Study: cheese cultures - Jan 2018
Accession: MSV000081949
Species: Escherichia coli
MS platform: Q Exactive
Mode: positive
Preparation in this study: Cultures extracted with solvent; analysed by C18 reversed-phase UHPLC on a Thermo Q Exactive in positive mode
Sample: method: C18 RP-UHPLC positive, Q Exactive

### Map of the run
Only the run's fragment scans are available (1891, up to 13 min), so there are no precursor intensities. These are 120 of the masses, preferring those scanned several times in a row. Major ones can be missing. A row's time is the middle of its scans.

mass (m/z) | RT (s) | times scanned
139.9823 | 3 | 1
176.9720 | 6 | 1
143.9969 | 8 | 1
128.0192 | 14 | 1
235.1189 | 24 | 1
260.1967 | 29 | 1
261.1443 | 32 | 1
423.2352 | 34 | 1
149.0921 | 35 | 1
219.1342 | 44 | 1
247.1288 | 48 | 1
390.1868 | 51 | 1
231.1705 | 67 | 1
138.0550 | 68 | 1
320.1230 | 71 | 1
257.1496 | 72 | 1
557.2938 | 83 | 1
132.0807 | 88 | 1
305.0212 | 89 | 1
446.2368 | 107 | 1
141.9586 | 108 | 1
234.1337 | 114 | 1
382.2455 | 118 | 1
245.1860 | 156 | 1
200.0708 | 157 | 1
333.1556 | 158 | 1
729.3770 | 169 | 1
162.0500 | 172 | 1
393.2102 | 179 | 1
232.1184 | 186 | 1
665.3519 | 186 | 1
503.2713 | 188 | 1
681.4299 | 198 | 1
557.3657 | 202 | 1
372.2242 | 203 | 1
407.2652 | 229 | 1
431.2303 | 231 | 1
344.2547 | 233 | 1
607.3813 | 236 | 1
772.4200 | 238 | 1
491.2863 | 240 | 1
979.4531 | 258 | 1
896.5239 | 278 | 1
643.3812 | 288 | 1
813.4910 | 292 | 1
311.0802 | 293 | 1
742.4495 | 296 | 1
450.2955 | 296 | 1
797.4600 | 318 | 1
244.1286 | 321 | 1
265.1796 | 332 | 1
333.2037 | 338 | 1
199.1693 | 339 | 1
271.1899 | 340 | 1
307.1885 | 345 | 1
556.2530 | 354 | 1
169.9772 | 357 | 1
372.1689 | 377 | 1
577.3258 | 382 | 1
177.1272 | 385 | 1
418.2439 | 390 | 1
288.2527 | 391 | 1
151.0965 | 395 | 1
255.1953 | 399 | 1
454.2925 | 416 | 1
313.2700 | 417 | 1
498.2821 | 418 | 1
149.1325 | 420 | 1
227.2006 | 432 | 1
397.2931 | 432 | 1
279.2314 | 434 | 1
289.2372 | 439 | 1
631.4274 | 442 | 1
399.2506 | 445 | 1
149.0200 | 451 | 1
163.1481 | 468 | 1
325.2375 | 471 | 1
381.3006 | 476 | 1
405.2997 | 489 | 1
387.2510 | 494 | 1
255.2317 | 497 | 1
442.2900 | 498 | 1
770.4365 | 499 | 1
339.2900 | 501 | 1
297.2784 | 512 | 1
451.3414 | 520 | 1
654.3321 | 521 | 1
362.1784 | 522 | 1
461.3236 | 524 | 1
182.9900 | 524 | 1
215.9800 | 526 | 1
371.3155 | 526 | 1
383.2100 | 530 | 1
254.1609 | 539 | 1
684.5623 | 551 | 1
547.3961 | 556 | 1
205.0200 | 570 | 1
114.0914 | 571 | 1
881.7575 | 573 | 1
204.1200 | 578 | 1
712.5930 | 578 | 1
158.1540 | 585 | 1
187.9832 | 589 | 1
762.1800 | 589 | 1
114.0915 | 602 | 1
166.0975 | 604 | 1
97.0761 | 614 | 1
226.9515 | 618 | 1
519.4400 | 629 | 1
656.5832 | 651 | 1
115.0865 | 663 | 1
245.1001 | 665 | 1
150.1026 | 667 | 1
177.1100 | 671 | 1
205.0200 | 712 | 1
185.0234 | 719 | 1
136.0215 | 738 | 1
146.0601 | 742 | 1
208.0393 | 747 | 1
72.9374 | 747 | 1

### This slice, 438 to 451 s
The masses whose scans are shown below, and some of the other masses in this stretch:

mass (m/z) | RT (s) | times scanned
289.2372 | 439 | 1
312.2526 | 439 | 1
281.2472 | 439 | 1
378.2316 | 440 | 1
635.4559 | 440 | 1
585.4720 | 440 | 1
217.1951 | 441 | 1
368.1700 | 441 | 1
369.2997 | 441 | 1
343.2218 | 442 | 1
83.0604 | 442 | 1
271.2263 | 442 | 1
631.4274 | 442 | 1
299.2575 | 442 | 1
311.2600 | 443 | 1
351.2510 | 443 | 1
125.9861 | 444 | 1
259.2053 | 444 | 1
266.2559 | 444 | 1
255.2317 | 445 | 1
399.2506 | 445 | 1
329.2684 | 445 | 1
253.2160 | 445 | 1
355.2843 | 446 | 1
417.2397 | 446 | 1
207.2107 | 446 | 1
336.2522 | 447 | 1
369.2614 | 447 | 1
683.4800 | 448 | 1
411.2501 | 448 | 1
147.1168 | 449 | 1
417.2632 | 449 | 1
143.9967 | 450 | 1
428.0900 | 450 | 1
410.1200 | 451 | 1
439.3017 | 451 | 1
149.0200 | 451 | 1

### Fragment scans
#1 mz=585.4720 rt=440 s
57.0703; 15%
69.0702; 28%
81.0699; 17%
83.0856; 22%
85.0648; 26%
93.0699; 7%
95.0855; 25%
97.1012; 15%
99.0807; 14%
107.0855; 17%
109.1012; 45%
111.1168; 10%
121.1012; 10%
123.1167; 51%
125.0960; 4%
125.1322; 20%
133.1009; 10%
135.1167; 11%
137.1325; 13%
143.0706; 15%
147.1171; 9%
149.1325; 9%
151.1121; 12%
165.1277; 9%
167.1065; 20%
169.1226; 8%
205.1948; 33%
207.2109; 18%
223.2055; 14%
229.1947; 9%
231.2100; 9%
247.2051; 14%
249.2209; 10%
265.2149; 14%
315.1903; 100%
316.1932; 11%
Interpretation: By mass alone: 169.1226 C10H17O2+, 165.1277 C11H17O+, 151.1121 C10H15O+, 149.1325 C11H17+, 147.1171 C11H15+, 143.0706 C7H11O3+, 137.1325 C10H17+, 135.1167 C10H15+, 133.1009 C10H13+, 125.1322 C9H17+, 123.1167 C9H15+, 121.1012 C9H13+, 111.1168 C8H15+, 109.1012 C8H13+, 107.0855 C8H11+, 99.0807 C6H11O+, 97.1012 C7H13+, 95.0855 C7H11+, 93.0699 C7H9+, 85.0648 C5H9O+, 83.0856 C6H11+, 81.0699 C6H9+, 69.0702 C5H9+, 57.0703 C4H9+.

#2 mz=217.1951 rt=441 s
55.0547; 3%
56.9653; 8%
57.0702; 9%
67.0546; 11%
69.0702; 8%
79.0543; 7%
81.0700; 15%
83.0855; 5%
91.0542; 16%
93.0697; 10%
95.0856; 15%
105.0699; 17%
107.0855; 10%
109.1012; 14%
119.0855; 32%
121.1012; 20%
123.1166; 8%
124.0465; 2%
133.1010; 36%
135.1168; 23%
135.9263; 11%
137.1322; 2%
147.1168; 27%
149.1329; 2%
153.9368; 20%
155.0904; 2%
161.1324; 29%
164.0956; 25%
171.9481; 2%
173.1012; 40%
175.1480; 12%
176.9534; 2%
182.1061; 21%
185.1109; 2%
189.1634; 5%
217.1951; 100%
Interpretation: Ion formula C16H25+; adduct and structure open. Estimated probability 1.00.
Fragment ions: 55.0547 = C4H7+ | 57.0702 = C4H9+ | 67.0546 = C5H7+ | 69.0702 = C5H9+ | 79.0543 = C6H7+ | 81.0700 = C6H9+ | 83.0855 = C6H11+ | 91.0542 = C7H7+ | 93.0697 = C7H9+ | 95.0856 = C7H11+ | 105.0699 = C8H9+ | 107.0855 = C8H11+ | 109.1012 = C8H13+ | 119.0855 = C9H11+ | 121.1012 = C9H13+ | 123.1166 = C9H15+ | 133.1010 = C10H13+ | 135.1168 = C10H15+ | 137.1322 = C10H17+ | 147.1168 = C11H15+ | 149.1329 = C11H17+ | 161.1324 = C12H17+ | 175.1480 = C13H19+ | 189.1634 = C14H21+ | 217.1951 = precursor

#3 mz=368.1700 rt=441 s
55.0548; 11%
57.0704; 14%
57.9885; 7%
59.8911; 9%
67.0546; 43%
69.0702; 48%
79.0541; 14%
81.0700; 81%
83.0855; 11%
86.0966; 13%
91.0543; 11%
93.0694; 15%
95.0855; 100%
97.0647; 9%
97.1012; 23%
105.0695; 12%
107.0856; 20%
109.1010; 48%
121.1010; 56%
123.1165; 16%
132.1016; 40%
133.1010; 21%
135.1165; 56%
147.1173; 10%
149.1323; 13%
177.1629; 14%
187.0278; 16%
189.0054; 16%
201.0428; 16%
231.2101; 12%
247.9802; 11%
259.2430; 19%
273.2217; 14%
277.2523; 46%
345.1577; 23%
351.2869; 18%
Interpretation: Tentative formulas, best first: C18H26NO7+ 0.65. If C18H26NO7+: assigned product ions: 177.1629 C13H21+, 149.1323 C11H17+, 147.1173 C11H15+, 135.1165 C10H15+, 133.1010 C10H13+, 123.1165 C9H15+, 121.1010 C9H13+, 109.1010 C8H13+, 107.0856 C8H11+, 105.0695 C8H9+, 97.1012 C7H13+, 97.0647 C6H9O+, 95.0855 C7H11+, 93.0694 C7H9+, 91.0543 C7H7+, 83.0855 C6H11+, 81.0700 C6H9+, 79.0541 C6H7+, 69.0702 C5H9+, 67.0546 C5H7+, 57.0704 C4H9+, 55.0548 C4H7+.

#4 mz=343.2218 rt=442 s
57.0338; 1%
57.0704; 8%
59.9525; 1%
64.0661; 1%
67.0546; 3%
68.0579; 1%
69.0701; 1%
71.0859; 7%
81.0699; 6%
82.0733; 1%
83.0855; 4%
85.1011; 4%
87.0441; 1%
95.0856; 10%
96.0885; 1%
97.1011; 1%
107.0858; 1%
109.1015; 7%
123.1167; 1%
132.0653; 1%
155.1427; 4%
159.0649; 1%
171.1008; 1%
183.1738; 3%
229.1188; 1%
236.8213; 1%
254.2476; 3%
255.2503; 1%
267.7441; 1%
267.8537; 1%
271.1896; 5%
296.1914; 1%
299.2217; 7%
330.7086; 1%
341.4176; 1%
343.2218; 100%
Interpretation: Tentative formulas, best first: C17H31N2O5+ 0.32. By mass alone: 132.0653 C5H10NO3+, 123.1167 C9H15+, 109.1015 C8H13+, 107.0858 C8H11+, 97.1011 C7H13+, 95.0856 C7H11+, 87.0441 C4H7O2+, 85.1011 C6H13+, 83.0855 C6H11+, 81.0699 C6H9+, 71.0859 C5H11+, 69.0701 C5H9+, 67.0546 C5H7+, 57.0704 C4H9+, 57.0338 C3H5O+.

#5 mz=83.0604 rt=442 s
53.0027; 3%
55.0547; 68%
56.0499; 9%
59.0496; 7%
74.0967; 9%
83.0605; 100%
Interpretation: Likely formula C4H6N2 ([M+H]+, ion C4H7N2+).

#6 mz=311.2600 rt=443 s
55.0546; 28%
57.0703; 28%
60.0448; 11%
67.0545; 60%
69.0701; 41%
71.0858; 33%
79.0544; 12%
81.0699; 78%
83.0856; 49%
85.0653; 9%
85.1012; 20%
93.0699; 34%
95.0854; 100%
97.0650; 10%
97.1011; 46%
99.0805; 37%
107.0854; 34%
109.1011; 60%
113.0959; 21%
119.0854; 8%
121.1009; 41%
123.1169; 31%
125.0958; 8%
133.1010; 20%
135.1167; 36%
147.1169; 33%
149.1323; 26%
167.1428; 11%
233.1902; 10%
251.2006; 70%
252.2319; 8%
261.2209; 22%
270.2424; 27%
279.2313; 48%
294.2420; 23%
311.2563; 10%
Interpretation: Likely the lipid FA 18:2;O methyl ester (C19H34O3, [M+H]+). Estimated probability 0.73.
Fragment ions: 55.0546 = C4H7+ | 57.0703 = C4H9+ | 67.0545 = C5H7+ | 69.0701 = C5H9+ | 71.0858 = C5H11+ | 79.0544 = C6H7+ | 81.0699 = C6H9+ | 83.0856 = C6H11+ | 85.0653 = C5H9O+ | 85.1012 = C6H13+ | 93.0699 = C7H9+ | 95.0854 = C7H11+ | 97.0650 = C6H9O+ | 97.1011 = C7H13+ | 99.0805 = C6H11O+ | 107.0854 = C8H11+ | 109.1011 = C8H13+ | 113.0959 = C7H13O+ | 119.0854 = C9H11+ | 121.1009 = C9H13+ | 123.1169 = C9H15+ | 125.0958 = C8H13O+ | 133.1010 = C10H13+ | 135.1167 = C10H15+ | 147.1169 = C11H15+ | 149.1323 = C11H17+ | 167.1428 = C11H19O+ | 233.1902 = C16H25O+ | 251.2006 = C16H27O2+ | 261.2209 = C18H29O+ | 279.2313 = C18H31O2+ | 311.2563 = precursor

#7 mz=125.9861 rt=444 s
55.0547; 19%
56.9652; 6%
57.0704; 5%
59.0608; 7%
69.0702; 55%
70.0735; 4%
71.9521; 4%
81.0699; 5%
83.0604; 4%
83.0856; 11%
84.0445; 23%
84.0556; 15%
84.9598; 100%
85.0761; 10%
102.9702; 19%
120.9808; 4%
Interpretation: No confident match or formula.

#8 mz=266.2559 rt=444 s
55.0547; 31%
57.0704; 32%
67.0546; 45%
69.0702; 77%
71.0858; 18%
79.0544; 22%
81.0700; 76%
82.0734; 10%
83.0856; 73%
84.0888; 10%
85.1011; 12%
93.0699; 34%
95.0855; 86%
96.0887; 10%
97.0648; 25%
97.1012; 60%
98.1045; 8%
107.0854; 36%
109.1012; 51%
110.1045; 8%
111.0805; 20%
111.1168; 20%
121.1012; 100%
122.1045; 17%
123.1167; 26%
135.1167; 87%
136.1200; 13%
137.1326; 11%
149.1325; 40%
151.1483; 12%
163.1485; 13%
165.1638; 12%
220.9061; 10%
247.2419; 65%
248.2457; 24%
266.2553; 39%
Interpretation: By mass alone: 85.1011 C6H13+, 71.0858 C5H11+, 57.0704 C4H9+, 55.0547 C4H7+.

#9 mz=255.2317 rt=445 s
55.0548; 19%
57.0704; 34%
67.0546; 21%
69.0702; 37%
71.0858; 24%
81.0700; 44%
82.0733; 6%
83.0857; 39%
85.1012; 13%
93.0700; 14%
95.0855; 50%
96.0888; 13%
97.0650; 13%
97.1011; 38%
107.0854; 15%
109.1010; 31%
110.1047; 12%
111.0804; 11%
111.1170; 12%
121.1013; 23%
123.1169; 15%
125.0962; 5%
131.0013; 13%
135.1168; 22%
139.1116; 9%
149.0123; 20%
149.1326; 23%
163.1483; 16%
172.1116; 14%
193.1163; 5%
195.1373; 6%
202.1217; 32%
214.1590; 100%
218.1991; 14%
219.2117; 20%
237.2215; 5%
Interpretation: Ion formula C16H31O2+; adduct and structure open. Estimated probability 1.00.
Fragment ions: 55.0548 = C4H7+ | 57.0704 = C4H9+ | 67.0546 = C5H7+ | 69.0702 = C5H9+ | 71.0858 = C5H11+ | 81.0700 = C6H9+ | 83.0857 = C6H11+ | 85.1012 = C6H13+ | 93.0700 = C7H9+ | 95.0855 = C7H11+ | 97.0650 = C6H9O+ | 97.1011 = C7H13+ | 107.0854 = C8H11+ | 109.1010 = C8H13+ | 111.0804 = C7H11O+ | 111.1170 = C8H15+ | 121.1013 = C9H13+ | 123.1169 = C9H15+ | 125.0962 = C8H13O+ | 135.1168 = C10H15+ | 139.1116 = C9H15O+ | 219.2117 = C16H27+ | 237.2215 = C16H29O+

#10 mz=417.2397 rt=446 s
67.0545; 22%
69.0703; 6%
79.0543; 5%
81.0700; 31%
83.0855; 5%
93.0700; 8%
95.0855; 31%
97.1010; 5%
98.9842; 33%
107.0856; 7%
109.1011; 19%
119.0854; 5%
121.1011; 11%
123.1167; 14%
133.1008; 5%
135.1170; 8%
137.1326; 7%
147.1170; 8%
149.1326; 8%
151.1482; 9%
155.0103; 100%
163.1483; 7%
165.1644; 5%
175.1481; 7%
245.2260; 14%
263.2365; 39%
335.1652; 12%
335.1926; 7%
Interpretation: Tentative composition C21H38O6P+. Estimated probability 0.64.
Ranked candidates for C21H37O6P [M+H]+: CPA(18:2(9Z,12Z)/0:0), CCCCCC=CCC=CCCCCCCCC(=O)OCC1COP(=O)(O)O1 0.43 | none of these 0.57
Fragment ions: 67.0545 = C5H7+ | 69.0703 = C5H9+ | 79.0543 = C6H7+ | 81.0700 = C6H9+ | 83.0855 = C6H11+ | 93.0700 = C7H9+ | 95.0855 = C7H11+ | 97.1010 = C7H13+ | 98.9842 = H4O4P+ | 107.0856 = C8H11+ | 109.1011 = C8H13+ | 119.0854 = C9H11+ | 121.1011 = C9H13+ | 123.1167 = C9H15+ | 133.1008 = C10H13+ | 135.1170 = C10H15+ | 137.1326 = C10H17+ | 147.1170 = C11H15+ | 149.1326 = C11H17+ | 151.1482 = C11H19+ | 155.0103 = C3H8O5P+ | 163.1483 = C12H19+ | 165.1644 = C12H21+ | 175.1481 = C13H19+ | 245.2260 = C18H29+ | 263.2365 = C18H31O+

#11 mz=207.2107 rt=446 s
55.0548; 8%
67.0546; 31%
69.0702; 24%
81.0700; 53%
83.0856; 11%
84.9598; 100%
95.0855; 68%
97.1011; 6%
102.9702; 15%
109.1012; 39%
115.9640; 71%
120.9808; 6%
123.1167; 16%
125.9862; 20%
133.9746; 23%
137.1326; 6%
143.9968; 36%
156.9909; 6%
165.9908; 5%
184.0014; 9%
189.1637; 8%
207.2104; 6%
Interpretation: Ion formula C15H27+; adduct and structure open. This ion alone may not settle the call. Some main peaks are unassigned, so the spectrum may be mixed.

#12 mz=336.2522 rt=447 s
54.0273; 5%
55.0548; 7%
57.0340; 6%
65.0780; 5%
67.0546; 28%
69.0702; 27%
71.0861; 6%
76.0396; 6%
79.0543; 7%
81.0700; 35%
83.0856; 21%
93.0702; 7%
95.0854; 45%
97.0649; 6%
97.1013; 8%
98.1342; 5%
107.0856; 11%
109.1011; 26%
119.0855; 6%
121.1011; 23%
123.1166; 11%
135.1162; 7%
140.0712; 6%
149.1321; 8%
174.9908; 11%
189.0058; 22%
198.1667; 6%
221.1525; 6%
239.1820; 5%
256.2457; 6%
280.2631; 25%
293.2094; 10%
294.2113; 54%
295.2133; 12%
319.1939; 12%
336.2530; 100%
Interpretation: Tentative composition C20H34NO3+. Estimated probability 0.77.
Fragment ions: 55.0548 = C4H7+ | 57.0340 = C3H5O+ | 67.0546 = C5H7+ | 69.0702 = C5H9+ | 71.0861 = C5H11+ | 76.0396 = C2H6NO2+ | 79.0543 = C6H7+ | 81.0700 = C6H9+ | 83.0856 = C6H11+ | 93.0702 = C7H9+ | 95.0854 = C7H11+ | 97.0649 = C6H9O+ | 97.1013 = C7H13+ | 107.0856 = C8H11+ | 109.1011 = C8H13+ | 119.0855 = C9H11+ | 121.1011 = C9H13+ | 123.1166 = C9H15+ | 135.1162 = C10H15+ | 140.0712 = C7H10NO2+ | 149.1321 = C11H17+ | 280.2631 = C18H34NO+ | 336.2530 = precursor

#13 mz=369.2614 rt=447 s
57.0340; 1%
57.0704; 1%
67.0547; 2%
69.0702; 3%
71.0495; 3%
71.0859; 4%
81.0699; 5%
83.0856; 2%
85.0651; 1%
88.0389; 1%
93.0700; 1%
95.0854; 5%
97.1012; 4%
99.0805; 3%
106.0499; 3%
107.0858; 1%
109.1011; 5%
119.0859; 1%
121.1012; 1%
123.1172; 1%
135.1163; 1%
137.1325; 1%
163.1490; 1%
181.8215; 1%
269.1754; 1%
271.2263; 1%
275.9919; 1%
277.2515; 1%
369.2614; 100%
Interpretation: Tentative composition C21H37O5+. May be an in-source fragment. Estimated probability 0.80.
Fragment ions: 57.0340 = C3H5O+ | 57.0704 = C4H9+ | 67.0547 = C5H7+ | 69.0702 = C5H9+ | 71.0495 = C4H7O+ | 71.0859 = C5H11+ | 81.0699 = C6H9+ | 83.0856 = C6H11+ | 85.0651 = C5H9O+ | 93.0700 = C7H9+ | 95.0854 = C7H11+ | 97.1012 = C7H13+ | 99.0805 = C6H11O+ | 107.0858 = C8H11+ | 109.1011 = C8H13+ | 119.0859 = C9H11+ | 121.1012 = C9H13+ | 123.1172 = C9H15+ | 135.1163 = C10H15+ | 137.1325 = C10H17+ | 163.1490 = C12H19+ | 269.1754 = C15H25O4+ | 271.2263 = C16H31O3+ | 277.2515 = C19H33O+ | 369.2614 = precursor

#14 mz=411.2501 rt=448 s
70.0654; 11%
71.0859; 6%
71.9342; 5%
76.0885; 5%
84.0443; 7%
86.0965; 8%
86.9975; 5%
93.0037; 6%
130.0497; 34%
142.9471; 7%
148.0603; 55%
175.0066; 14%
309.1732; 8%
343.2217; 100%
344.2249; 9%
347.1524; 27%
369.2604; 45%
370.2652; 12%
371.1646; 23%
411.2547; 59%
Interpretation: By mass alone: 130.0497 C5H8NO3+, 86.0965 C5H12N+, 84.0443 C4H6NO+, 71.0859 C5H11+, 70.0654 C4H8N+.

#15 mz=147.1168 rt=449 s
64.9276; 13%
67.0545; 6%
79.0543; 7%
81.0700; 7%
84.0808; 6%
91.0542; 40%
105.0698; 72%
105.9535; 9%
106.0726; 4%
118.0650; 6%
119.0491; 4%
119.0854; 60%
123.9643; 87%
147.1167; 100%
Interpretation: Tentative composition C11H15+. Estimated probability 0.89.
Fragment ions: 67.0545 = C5H7+ | 79.0543 = C6H7+ | 81.0700 = C6H9+ | 91.0542 = C7H7+ | 105.0698 = C8H9+ | 119.0854 = C9H11+ | 147.1167 = precursor

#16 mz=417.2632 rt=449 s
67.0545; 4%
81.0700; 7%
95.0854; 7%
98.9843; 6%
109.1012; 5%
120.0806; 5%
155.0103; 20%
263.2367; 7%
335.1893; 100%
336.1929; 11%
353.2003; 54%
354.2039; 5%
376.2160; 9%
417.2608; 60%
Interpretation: By mass alone: 109.1012 C8H13+, 95.0854 C7H11+, 81.0700 C6H9+.

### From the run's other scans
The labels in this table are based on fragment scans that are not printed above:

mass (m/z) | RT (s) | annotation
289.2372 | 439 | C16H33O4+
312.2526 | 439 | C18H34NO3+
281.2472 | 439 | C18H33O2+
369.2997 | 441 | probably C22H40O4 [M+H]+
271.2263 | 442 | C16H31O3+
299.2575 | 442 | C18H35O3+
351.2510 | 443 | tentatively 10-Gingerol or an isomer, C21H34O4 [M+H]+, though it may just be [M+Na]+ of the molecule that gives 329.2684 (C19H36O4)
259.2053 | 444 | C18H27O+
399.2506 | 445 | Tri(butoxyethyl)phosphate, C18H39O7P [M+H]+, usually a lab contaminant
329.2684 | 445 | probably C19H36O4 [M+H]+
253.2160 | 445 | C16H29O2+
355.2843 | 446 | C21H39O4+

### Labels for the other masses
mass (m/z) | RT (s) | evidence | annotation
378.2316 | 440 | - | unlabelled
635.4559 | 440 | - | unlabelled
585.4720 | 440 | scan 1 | unlabelled
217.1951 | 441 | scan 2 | C16H25+
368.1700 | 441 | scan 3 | unlabelled
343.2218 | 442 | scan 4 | unlabelled
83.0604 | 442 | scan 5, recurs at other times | probably C4H6N2 [M+H]+ (perhaps background, or a peak's tail)
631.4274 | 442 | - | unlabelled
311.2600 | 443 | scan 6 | likely FA 18:2;O methyl ester, C19H34O3 [M+H]+
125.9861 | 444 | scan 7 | unlabelled
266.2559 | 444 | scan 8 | unlabelled
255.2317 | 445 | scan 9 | C16H31O2+
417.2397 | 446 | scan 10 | tentatively C21H38O6P+
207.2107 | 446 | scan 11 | probably C15H27+ (the spectrum may be mixed)
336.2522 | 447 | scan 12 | tentatively C20H34NO3+
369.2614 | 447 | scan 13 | tentatively C21H37O5+
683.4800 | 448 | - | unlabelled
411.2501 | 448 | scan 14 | unlabelled
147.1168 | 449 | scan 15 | tentatively C11H15+
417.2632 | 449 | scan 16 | unlabelled
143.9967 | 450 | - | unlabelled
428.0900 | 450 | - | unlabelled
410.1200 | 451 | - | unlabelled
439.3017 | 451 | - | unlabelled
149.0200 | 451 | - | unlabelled